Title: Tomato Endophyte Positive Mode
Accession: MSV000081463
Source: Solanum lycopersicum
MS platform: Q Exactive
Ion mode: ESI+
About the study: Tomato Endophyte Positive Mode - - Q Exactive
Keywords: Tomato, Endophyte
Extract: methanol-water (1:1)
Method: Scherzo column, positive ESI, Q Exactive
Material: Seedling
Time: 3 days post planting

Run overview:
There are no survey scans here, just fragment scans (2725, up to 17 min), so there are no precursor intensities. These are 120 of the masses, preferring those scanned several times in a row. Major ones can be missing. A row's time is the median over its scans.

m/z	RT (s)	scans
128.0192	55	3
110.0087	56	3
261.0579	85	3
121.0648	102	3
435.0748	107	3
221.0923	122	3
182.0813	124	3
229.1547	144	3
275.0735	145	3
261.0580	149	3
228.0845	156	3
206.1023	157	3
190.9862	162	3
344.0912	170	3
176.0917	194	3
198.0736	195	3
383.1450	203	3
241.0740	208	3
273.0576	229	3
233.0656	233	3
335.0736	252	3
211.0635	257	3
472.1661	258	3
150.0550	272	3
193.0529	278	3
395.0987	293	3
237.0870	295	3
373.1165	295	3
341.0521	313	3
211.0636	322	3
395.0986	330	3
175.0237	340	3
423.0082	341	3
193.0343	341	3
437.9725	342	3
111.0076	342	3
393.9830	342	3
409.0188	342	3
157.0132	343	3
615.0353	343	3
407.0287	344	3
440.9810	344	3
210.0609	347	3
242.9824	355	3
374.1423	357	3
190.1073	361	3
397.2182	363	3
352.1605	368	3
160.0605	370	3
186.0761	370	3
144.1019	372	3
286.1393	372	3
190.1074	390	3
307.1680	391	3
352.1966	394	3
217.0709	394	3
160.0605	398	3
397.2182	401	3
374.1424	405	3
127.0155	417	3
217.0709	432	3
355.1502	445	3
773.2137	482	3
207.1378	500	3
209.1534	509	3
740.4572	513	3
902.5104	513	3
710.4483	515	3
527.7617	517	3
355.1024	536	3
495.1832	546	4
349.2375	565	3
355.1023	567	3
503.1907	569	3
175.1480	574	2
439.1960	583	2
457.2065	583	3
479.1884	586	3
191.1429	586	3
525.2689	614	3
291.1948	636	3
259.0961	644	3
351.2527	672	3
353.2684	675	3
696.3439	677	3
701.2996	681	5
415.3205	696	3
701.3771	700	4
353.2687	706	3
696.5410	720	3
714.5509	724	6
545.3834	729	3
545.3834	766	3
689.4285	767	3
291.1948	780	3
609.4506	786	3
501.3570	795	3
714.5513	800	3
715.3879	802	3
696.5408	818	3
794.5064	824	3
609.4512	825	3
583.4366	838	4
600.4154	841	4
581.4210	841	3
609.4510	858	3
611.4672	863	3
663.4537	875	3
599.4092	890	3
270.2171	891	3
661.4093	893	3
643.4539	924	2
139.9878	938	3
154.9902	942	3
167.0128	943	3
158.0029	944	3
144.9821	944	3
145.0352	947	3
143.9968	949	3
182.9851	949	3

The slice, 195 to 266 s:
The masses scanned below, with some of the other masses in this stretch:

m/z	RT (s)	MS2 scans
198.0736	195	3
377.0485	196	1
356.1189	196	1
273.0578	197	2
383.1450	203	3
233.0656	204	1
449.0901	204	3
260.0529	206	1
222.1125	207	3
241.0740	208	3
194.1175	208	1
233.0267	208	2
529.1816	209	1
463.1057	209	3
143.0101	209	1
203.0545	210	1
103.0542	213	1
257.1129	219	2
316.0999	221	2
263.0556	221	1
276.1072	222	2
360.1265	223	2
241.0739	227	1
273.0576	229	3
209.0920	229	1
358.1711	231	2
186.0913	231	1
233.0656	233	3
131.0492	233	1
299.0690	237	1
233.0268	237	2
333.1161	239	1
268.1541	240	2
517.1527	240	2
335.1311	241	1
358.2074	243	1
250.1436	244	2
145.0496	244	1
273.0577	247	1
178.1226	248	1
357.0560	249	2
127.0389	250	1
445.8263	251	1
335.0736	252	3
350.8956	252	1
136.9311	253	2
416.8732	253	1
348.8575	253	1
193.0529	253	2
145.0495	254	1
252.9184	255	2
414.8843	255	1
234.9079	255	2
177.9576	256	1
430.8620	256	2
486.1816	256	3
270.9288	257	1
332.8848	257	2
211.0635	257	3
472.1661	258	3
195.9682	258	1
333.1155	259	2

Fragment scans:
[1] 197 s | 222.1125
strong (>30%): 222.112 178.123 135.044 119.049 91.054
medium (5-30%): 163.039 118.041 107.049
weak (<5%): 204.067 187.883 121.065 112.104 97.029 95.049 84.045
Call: Ion formula C12H16NO3+; adduct and structure open.
Fragment ions: 222.112 C12H16NO3+ (precursor) | 178.123 C11H16NO+ (loss of CO2) | 163.039 C9H7O3+ (loss of C3H9N) | 135.044 C8H7O2+ (loss of C4H9NO) | 119.049 C8H7O+ (loss of C4H9NO2) | 118.041 C8H6O+• | 107.049 C7H7O+ (loss of C5H9NO2) | 91.054 C7H7+ (loss of C5H9NO3)

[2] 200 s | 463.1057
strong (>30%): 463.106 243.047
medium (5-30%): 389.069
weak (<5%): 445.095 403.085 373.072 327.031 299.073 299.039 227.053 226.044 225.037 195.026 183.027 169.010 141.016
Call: Tentative composition C16H24NaO14+.
Fragment ions: 463.106 C16H24NaO14+ (precursor) | 445.095 C16H22NaO13+ (loss of H2O) | 389.069 C13H18NaO12+ (loss of C3H6O2) | 373.072 C13H18NaO11+ (loss of C3H6O3) | 327.031 C11H12NaO10+ (loss of C5H12O4) | 299.073 C11H16NaO8+ (loss of C5H8O6) | 243.047 C8H12NaO7+ | 227.053 C8H12NaO6+ | 225.037 C8H10NaO6+

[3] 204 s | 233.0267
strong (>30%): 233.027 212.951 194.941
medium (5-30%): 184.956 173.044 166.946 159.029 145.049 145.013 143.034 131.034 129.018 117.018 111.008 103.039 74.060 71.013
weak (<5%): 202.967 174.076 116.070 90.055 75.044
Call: Likely formula C6H10O8 ([M+Na]+, ion C6H10NaO8+).
Chance of each structure for C6H10O8 [M+Na]+: Mucic acid, O=C(O)C(O)C(O)C(O)C(O)C(=O)O, p=27% | 3,4,5,6-tetrahydroxyoxane-2-carboperoxoic acid, O=C(OO)C1OC(O)C(O)C(O)C1O, p=7% | other, p=66%
Fragment ions: 233.027 C6H10NaO8+ (precursor) | 159.029 C6H7O5+ | 145.013 C5H5O5+ | 131.034 C5H7O4+ (loss of CH3NaO4) | 129.018 C5H5O4+ | 117.018 C4H5O4+ (loss of C2H5NaO4) | 111.008 C5H3O3+ | 103.039 C4H7O3+ (loss of C2H3NaO5) | 75.044 C3H7O2+ (loss of C3H3NaO6) | 71.013 C3H3O2+ (loss of C3H7NaO6)

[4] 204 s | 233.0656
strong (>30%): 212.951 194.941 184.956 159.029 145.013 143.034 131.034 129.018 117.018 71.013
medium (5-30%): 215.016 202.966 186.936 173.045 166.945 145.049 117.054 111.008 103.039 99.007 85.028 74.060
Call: Likely formula C9H12O7 ([M+H]+, ion C9H13O7+).
Fragment ions: 173.045 C7H9O5+ (loss of C2H4O2) | 159.029 C6H7O5+ (loss of C3H6O2) | 145.049 C6H9O4+ (loss of C3H4O3) | 145.013 C5H5O5+ (loss of C4H8O2) | 143.034 C6H7O4+ (loss of C3H6O3) | 131.034 C5H7O4+ (loss of C4H6O3) | 129.018 C5H5O4+ (loss of C4H8O3) | 117.054 C5H9O3+ (loss of C4H4O4) | 117.018 C4H5O4+ (loss of C5H8O3) | 111.008 C5H3O3+ (loss of C4H10O4) | 103.039 C4H7O3+ (loss of C5H6O4) | 99.007 C4H3O3+ (loss of C5H10O4) | 85.028 C4H5O2+ (loss of C5H8O5) | 71.013 C3H3O2+ (loss of C6H10O5)

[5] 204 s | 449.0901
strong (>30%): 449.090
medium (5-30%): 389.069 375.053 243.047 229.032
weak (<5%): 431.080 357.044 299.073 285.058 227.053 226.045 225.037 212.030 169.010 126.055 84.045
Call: Tentative composition C15H22NaO14+.
Fragment ions: 449.090 C15H22NaO14+ (precursor) | 431.080 C15H20NaO13+ (loss of H2O) | 389.069 C13H18NaO12+ (loss of C2H4O2) | 375.053 C12H16NaO12+ (loss of C3H6O2) | 299.073 C11H16NaO8+ (loss of C4H6O6) | 285.058 C10H14NaO8+ (loss of C5H8O6) | 243.047 C8H12NaO7+ | 229.032 C7H10NaO7+ | 225.037 C8H10NaO6+ | 169.010 C5H6NaO5+

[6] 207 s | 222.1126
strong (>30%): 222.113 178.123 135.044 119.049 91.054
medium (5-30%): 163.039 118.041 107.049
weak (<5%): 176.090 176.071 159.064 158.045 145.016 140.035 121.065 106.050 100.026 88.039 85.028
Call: Ion formula C12H16NO3+; adduct and structure open.
Fragment ions: 222.113 C12H16NO3+ (precursor) | 178.123 C11H16NO+ (loss of CO2) | 163.039 C9H7O3+ (loss of C3H9N) | 135.044 C8H7O2+ (loss of C4H9NO) | 121.065 C8H9O+ (loss of C4H7NO2) | 119.049 C8H7O+ (loss of C4H9NO2) | 118.041 C8H6O+• | 107.049 C7H7O+ (loss of C5H9NO2) | 91.054 C7H7+ (loss of C5H9NO3)

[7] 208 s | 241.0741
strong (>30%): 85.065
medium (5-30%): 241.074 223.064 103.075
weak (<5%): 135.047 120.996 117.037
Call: Likely formula C8H16O6S ([M+H]+, ion C8H17O6S+).
Fragment ions: 241.074 C8H17O6S+ (precursor) | 223.064 C8H15O5S+ (loss of H2O) | 103.075 C5H11O2+ (loss of C3H6O4S) | 85.065 C5H9O+ (loss of C3H8O5S)

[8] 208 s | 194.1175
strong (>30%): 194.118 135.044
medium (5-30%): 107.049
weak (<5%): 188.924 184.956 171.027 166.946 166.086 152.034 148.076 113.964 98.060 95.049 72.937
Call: Ion formula C11H16NO2+; adduct and structure open.
Fragment ions: 194.118 C11H16NO2+ (precursor) | 135.044 C8H7O2+ (loss of C3H9N) | 107.049 C7H7O+ (loss of C4H9NO)

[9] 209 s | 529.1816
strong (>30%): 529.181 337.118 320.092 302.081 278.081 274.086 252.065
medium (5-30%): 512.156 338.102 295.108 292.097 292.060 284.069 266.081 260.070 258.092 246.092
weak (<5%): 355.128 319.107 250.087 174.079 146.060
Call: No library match. Formula candidates: C26H29N2O10+ 0.81. The first would be C26H28N2O10 as [M+H]+. Under C26H29N2O10+: peaks explained: 512.156 C26H26NO10+, 338.102 C19H16NO5+, 337.118 C19H17N2O4+, 320.092 C19H14NO4+, 319.107 C19H15N2O3+, 302.081 C19H12NO3+, 295.108 C17H15N2O3+, 292.097 C18H14NO3+, 292.060 C17H10NO4+, 284.069 C19H10NO2+, 278.081 C17H12NO3+, 274.086 C18H12NO2+, 266.081 C16H12NO3+, 260.070 C17H10NO2+, 258.092 C18H12NO+, 252.065 C15H10NO3+, 250.087 C16H12NO2+, 246.092 C17H12NO+. Mass differences fit NH3 to 512.156.

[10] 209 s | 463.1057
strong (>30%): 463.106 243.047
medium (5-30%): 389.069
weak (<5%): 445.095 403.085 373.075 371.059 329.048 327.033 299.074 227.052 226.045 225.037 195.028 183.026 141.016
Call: Tentative composition C16H24NaO14+.
Fragment ions: 463.106 C16H24NaO14+ (precursor) | 445.095 C16H22NaO13+ (loss of H2O) | 403.085 C14H20NaO12+ (loss of C2H4O2) | 389.069 C13H18NaO12+ (loss of C3H6O2) | 299.074 C11H16NaO8+ (loss of C5H8O6) | 243.047 C8H12NaO7+ | 227.052 C8H12NaO6+ | 225.037 C8H10NaO6+

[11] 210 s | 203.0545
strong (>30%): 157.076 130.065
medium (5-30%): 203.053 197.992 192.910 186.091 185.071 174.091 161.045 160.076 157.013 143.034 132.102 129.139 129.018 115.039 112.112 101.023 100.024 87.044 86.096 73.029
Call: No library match. Formula: undetermined. Mass differences fit C2H6O to 157.013, C2H4O2 to 143.034. Small ions: 157.013 C6H5O5+, 129.018 C5H5O4+, 115.039 C5H7O3+, 101.023 C4H5O3+, 87.044 C4H7O2+, 73.029 C3H5O2+.

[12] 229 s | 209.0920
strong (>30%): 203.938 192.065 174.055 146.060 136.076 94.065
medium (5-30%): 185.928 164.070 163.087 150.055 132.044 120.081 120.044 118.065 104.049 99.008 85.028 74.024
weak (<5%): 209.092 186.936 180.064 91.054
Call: [M+H]+, C10H12N2O3, O=C(CC(N)C(=O)O)c1ccccc1N, Kynurenine [level 2] Isomers are not excluded. (Organooxygen compounds).
Fragment ions: 209.092 C10H13N2O3+ (precursor) | 192.065 C10H10NO3+ (loss of NH3) | 174.055 C10H8NO2+ (loss of H2O + NH3) | 164.070 C9H10NO2+ (loss of CH3NO) | 163.087 C9H11N2O+ (loss of CH2O2) | 150.055 C8H8NO2+ (loss of C2H5NO) | 146.060 C9H8NO+ (loss of CH5NO2) | 136.076 C8H10NO+ (*CC(=O)c1ccccc1N) | 132.044 C8H6NO+ (loss of C2H7NO2) | 120.044 C7H6NO+ (*C(=O)c1ccccc1N) | 118.065 C8H8N+ (loss of C2H5NO3) | 104.049 C7H6N+ (loss of C3H7NO3) | 99.008 C4H3O3+ (loss of C6H10N2) | 94.065 C6H8N+ (*c1ccccc1N) | 74.024 C2H4NO2+ (loss of C8H9NO)

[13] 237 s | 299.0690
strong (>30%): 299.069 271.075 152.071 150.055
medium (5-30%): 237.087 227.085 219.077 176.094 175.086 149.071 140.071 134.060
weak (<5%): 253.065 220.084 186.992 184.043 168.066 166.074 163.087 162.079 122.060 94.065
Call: Level 4: C12H14N2O5S | [M+H]+.
Fragment ions: 299.069 C12H15N2O5S+ (precursor) | 271.075 C11H15N2O4S+ (loss of CO) | 237.087 C11H13N2O4+ (loss of CH2OS) | 227.085 C10H15N2O2S+ (loss of C2O3) | 219.077 C11H11N2O3+ (loss of CH4O2S) | 176.094 C10H12N2O+• | 175.086 C10H11N2O+ (loss of C2H4O4S) | 168.066 C8H10NO3+ (loss of C4H5NO2S) | 152.071 C8H10NO2+ (loss of C4H5NO3S) | 150.055 C8H8NO2+ (loss of C4H7NO3S) | 149.071 C8H9N2O+ (loss of C4H6O4S) | 140.071 C7H10NO2+ (loss of C5H5NO3S) | 134.060 C8H8NO+ (loss of C4H7NO4S) | 122.060 C7H8NO+ (loss of C5H7NO4S)

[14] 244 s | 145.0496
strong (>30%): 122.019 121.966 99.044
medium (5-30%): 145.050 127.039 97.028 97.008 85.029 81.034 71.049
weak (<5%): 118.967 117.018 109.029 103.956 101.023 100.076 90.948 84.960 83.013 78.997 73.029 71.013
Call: Ion formula C6H9O4+; adduct and structure open.
Fragment ions: 145.050 C6H9O4+ (precursor) | 127.039 C6H7O3+ (loss of H2O) | 99.044 C5H7O2+ (loss of CH2O2) | 97.028 C5H5O2+ (loss of CH4O2) | 85.029 C4H5O2+ (loss of C2H4O2) | 81.034 C5H5O+ (loss of CH2O2 + H2O) | 71.049 C4H7O+ (loss of C2H2O3)

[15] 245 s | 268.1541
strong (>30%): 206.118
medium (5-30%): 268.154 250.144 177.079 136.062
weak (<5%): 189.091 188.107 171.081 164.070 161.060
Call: Tentative composition C14H22NO4+.
Fragment ions: 268.154 C14H22NO4+ (precursor) | 250.144 C14H20NO3+ (loss of H2O) | 206.118 C12H16NO2+ (loss of C2H6O2) | 177.079 C10H11NO2+•

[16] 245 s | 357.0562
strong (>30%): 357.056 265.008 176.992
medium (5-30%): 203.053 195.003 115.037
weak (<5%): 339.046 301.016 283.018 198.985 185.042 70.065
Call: Likely formula C9H19O11P ([M+Na]+, ion C9H19NaO11P+).
Chance of each structure for C9H19O11P [M+Na]+: Glycerylphosphoinositol, O=P(O)(OCC(O)CO)OC1C(O)C(O)C(O)C(O)C1O, p=40% | O=P(O)(OC(CO)CO)OC1C(O)C(O)C(O)C(O)C1O (in silico), p=5% | O=P(O)(OCC(O)CO)OC1OC(CO)C(O)C(O)C1O, p=4% | other, p=51%
Fragment ions: 357.056 C9H19NaO11P+ (precursor) | 283.018 C6H13NaO9P+ (loss of C3H6O2) | 265.008 C6H11NaO8P+ (loss of C3H8O3) | 203.053 C6H12NaO6+ (loss of C3H7O5P) | 195.003 C3H9NaO6P+ (loss of C6H10O5) | 176.992 C3H7NaO5P+ (loss of C6H12O6) | 115.037 C3H8NaO3+

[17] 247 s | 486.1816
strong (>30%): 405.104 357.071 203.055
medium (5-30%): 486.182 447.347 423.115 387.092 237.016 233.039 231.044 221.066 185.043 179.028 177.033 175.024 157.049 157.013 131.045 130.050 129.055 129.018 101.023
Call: Ion formula C18H32NO14+; adduct and structure open.
Fragment ions: 486.182 C18H32NO14+ (precursor) | 423.115 C16H23O13+ | 405.104 C16H21O12+ | 387.092 C16H19O11+ | 221.066 C8H13O7+ | 203.055 C8H11O6+ | 175.024 C6H7O6+ | 157.049 C7H9O4+ | 157.013 C6H5O5+ | 129.055 C6H9O3+ | 129.018 C5H5O4+ | 101.023 C4H5O3+

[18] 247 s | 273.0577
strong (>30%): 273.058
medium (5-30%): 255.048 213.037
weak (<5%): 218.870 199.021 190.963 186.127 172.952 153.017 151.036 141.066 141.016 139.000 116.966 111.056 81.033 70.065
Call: Likely formula C9H14O8 ([M+Na]+, ion C9H14NaO8+).
Chance of each structure for C9H14O8 [M+Na]+: O=C1OC(C(O)CO)C(OCC(O)CO)=C1O, p=11% | other, p=89%
Fragment ions: 273.058 C9H14NaO8+ (precursor) | 255.048 C9H12NaO7+ (loss of H2O) | 213.037 C7H10NaO6+ (loss of C2H4O2) | 199.021 C6H8NaO6+ (loss of C3H6O2) | 153.017 C5H6NaO4+ (loss of C4H8O4) | 139.000 C4H4NaO4+ (loss of C5H10O4)

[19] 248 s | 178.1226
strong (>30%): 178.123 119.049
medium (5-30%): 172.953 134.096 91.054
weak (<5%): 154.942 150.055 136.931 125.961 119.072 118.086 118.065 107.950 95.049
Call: Ion formula C11H16NO+; adduct and structure open.
Chance of each structure for C11H16NO [M]+: (2-formylphenyl)methyl-trimethylazanium, C[N+](C)(C)Cc1ccccc1C=O, p=25% | [(E)-2-(4-hydroxyphenyl)ethenyl]-trimethylazanium, C[N+](C)(C)C=Cc1ccc(O)cc1, p=6% | trimethyl(phenacyl)azanium, C[N+](C)(C)CC(=O)c1ccccc1, p=5% | trimethyl-(4-methylbenzoyl)azanium, Cc1ccc(C(=O)[N+](C)(C)C)cc1, p=4% | other, p=60%
Fragment ions: 178.123 C11H16NO+ (precursor) | 134.096 C9H12N+ (loss of C2H4O) | 119.049 C8H7O+ (loss of C3H9N) | 91.054 C7H7+ (loss of C4H9NO)

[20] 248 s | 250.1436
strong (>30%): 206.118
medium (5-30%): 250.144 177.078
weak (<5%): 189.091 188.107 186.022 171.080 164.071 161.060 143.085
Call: Ion formula C14H20NO3+; adduct and structure open.
Fragment ions: 250.144 C14H20NO3+ (precursor) | 206.118 C12H16NO2+ (loss of C2H4O) | 177.078 C10H11NO2+•

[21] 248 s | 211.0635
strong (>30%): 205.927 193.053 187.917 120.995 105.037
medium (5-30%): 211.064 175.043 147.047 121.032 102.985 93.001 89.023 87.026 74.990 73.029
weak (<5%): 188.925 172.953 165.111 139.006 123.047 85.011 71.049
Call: Likely formula C7H14O5S ([M+H]+, ion C7H15O5S+).
Fragment ions: 211.064 C7H15O5S+ (precursor) | 193.053 C7H13O4S+ (loss of H2O) | 175.043 C7H11O3S+ (loss of 2 H2O) | 147.047 C6H11O2S+ (loss of CH2O2 + H2O) | 121.032 C4H9O2S+ (loss of C3H6O3) | 120.995 C3H5O3S+ (loss of C4H10O2) | 105.037 C4H9OS+ (loss of C3H6O4) | 102.985 C3H3O2S+ | 93.001 C2H5O2S+ (loss of C5H10O3) | 89.023 C3H5O3+ (loss of C4H10O2S) | 87.026 C4H7S+ (loss of C3H8O5) | 74.990 C2H3OS+ (loss of C5H12O4) | 73.029 C3H5O2+ (loss of C4H10O3S)

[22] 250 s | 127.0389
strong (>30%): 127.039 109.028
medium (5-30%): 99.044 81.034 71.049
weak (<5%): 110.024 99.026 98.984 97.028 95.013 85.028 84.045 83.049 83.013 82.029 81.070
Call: Ion formula C6H7O3+; adduct and structure open.
Fragment ions: 127.039 C6H7O3+ (precursor) | 109.028 C6H5O2+ (loss of H2O) | 99.044 C5H7O2+ (loss of CO) | 97.028 C5H5O2+ (loss of CH2O) | 85.028 C4H5O2+ (loss of C2H2O) | 81.034 C5H5O+ (loss of CH2O2) | 71.049 C4H7O+ (loss of C2O2)

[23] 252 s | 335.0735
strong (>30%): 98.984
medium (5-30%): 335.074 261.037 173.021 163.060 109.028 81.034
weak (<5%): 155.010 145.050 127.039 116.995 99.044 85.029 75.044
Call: Appears at about the same time as scan 16, and the two masses fit one molecule, C9H19O11P, as [M+Na]+ there and [M+H]+ here. So this ion is probably C9H20O11P+.
Chance of each structure for C9H19O11P [M+H]+: Glycerylphosphoinositol, O=P(O)(OCC(O)CO)OC1C(O)C(O)C(O)C(O)C1O, p=39% | O=P(O)(OCC(O)CO)OC1OC(CO)C(O)C(O)C1O, p=4% | O=P(O)(OC(CO)CO)OC1C(O)C(O)C(O)C(O)C1O (in silico), p=3% | other, p=54%
Fragment ions: 335.074 C9H20O11P+ (precursor) | 261.037 C6H14O9P+ (loss of C3H6O2) | 173.021 C3H10O6P+ (loss of C6H10O5) | 163.060 C6H11O5+ (loss of C3H9O6P) | 109.028 C6H5O2+ | 98.984 H4O4P+ | 81.034 C5H5O+

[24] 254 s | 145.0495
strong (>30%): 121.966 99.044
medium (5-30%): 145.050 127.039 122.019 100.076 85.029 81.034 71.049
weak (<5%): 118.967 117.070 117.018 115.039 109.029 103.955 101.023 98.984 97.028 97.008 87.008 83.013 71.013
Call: Ion formula C6H9O4+; adduct and structure open.
Fragment ions: 145.050 C6H9O4+ (precursor) | 127.039 C6H7O3+ (loss of H2O) | 99.044 C5H7O2+ (loss of CH2O2) | 97.028 C5H5O2+ (loss of CH4O2) | 85.029 C4H5O2+ (loss of C2H4O2) | 81.034 C5H5O+ (loss of CH2O2 + H2O) | 71.049 C4H7O+ (loss of C2H2O3)

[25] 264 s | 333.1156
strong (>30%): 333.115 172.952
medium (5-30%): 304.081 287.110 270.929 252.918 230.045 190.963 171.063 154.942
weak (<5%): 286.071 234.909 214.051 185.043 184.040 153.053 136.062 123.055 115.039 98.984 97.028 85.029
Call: Ion formula C12H22NaO9+; adduct and structure open. This scan alone may not settle the call. Much of the strong signal is not assigned to this ion.

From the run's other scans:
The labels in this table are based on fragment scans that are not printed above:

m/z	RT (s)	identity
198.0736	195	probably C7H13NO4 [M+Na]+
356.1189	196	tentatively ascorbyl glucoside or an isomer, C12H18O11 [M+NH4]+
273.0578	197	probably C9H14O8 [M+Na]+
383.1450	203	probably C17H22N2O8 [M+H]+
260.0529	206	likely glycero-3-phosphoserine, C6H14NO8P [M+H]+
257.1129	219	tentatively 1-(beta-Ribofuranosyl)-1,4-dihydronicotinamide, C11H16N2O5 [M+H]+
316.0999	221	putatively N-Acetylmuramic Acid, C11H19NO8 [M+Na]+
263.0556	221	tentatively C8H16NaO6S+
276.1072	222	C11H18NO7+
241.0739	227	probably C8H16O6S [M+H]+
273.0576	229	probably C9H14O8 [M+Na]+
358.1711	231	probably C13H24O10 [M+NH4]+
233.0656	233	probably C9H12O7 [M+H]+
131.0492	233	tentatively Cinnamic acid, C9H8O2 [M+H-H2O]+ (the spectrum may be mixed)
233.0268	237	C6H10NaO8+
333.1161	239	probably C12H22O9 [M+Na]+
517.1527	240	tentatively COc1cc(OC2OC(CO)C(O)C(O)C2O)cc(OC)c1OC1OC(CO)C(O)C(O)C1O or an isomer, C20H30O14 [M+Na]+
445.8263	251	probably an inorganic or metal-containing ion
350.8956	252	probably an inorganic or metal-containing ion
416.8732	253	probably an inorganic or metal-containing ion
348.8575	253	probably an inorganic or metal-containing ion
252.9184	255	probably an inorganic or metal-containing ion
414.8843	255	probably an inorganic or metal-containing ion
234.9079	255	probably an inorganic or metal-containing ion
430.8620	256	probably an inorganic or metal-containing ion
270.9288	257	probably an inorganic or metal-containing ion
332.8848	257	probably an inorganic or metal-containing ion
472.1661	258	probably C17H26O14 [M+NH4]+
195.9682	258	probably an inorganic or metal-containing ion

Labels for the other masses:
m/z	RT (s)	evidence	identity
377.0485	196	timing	probably [M+K]+ of the molecule that gives 356.1189 (tentatively ascorbyl glucoside or an isomer)
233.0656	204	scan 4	probably C9H12O7 [M+H]+
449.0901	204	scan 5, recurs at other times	tentatively C15H22NaO14+ (perhaps background, or a peak's tail)
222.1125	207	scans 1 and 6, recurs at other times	C12H16NO3+ (perhaps background, or a peak's tail)
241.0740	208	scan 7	probably C8H16O6S [M+H]+
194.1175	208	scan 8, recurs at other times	C11H16NO2+ (perhaps background, or a peak's tail)
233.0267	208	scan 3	probably C6H10O8 [M+Na]+
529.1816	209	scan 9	no label
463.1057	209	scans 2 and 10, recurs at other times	tentatively C16H24NaO14+ (perhaps background, or a peak's tail)
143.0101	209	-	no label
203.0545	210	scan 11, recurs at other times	no label (perhaps background, or a peak's tail)
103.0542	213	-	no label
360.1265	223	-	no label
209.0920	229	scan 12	putatively Kynurenine, C10H12N2O3 [M+H]+
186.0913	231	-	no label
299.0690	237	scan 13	probably C12H14N2O5S [M+H]+
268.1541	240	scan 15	tentatively C14H22NO4+
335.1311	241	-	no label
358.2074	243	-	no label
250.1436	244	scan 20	C14H20NO3+
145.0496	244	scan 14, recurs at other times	C6H9O4+ (perhaps background, or a peak's tail)
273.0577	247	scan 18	probably C9H14O8 [M+Na]+
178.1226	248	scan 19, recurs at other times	C11H16NO+ (perhaps background, or a peak's tail)
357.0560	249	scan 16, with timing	probably [M+Na]+ of the molecule that gives 335.0736 (C9H19O11P)
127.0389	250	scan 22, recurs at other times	C6H7O3+ (perhaps background, or a peak's tail)
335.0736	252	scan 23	probably C9H19O11P [M+H]+
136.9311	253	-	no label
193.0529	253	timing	probably [M+H-H2O]+ of the molecule that gives 211.0635 (C7H14O5S)
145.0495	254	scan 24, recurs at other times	C6H9O4+ (perhaps background, or a peak's tail)
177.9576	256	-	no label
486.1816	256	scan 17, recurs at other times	C18H32NO14+ (perhaps background, or a peak's tail)
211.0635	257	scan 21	probably C7H14O5S [M+H]+
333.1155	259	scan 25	probably C12H22NaO9+ (the spectrum may be mixed)

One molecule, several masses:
- At 196 s, 2 masses probably come from one molecule, tentatively ascorbyl glucoside or an isomer (C12H18O11): 356.1189 [M+NH4]+ and 377.0485 [M+K]+.
- At 252 s, 2 masses probably come from one molecule, C9H19O11P: 335.0736 [M+H]+ and 357.0560 [M+Na]+.
- At 257 s, 2 masses probably come from one molecule, C7H14O5S: 211.0635 [M+H]+ and 193.0529 [M+H-H2O]+.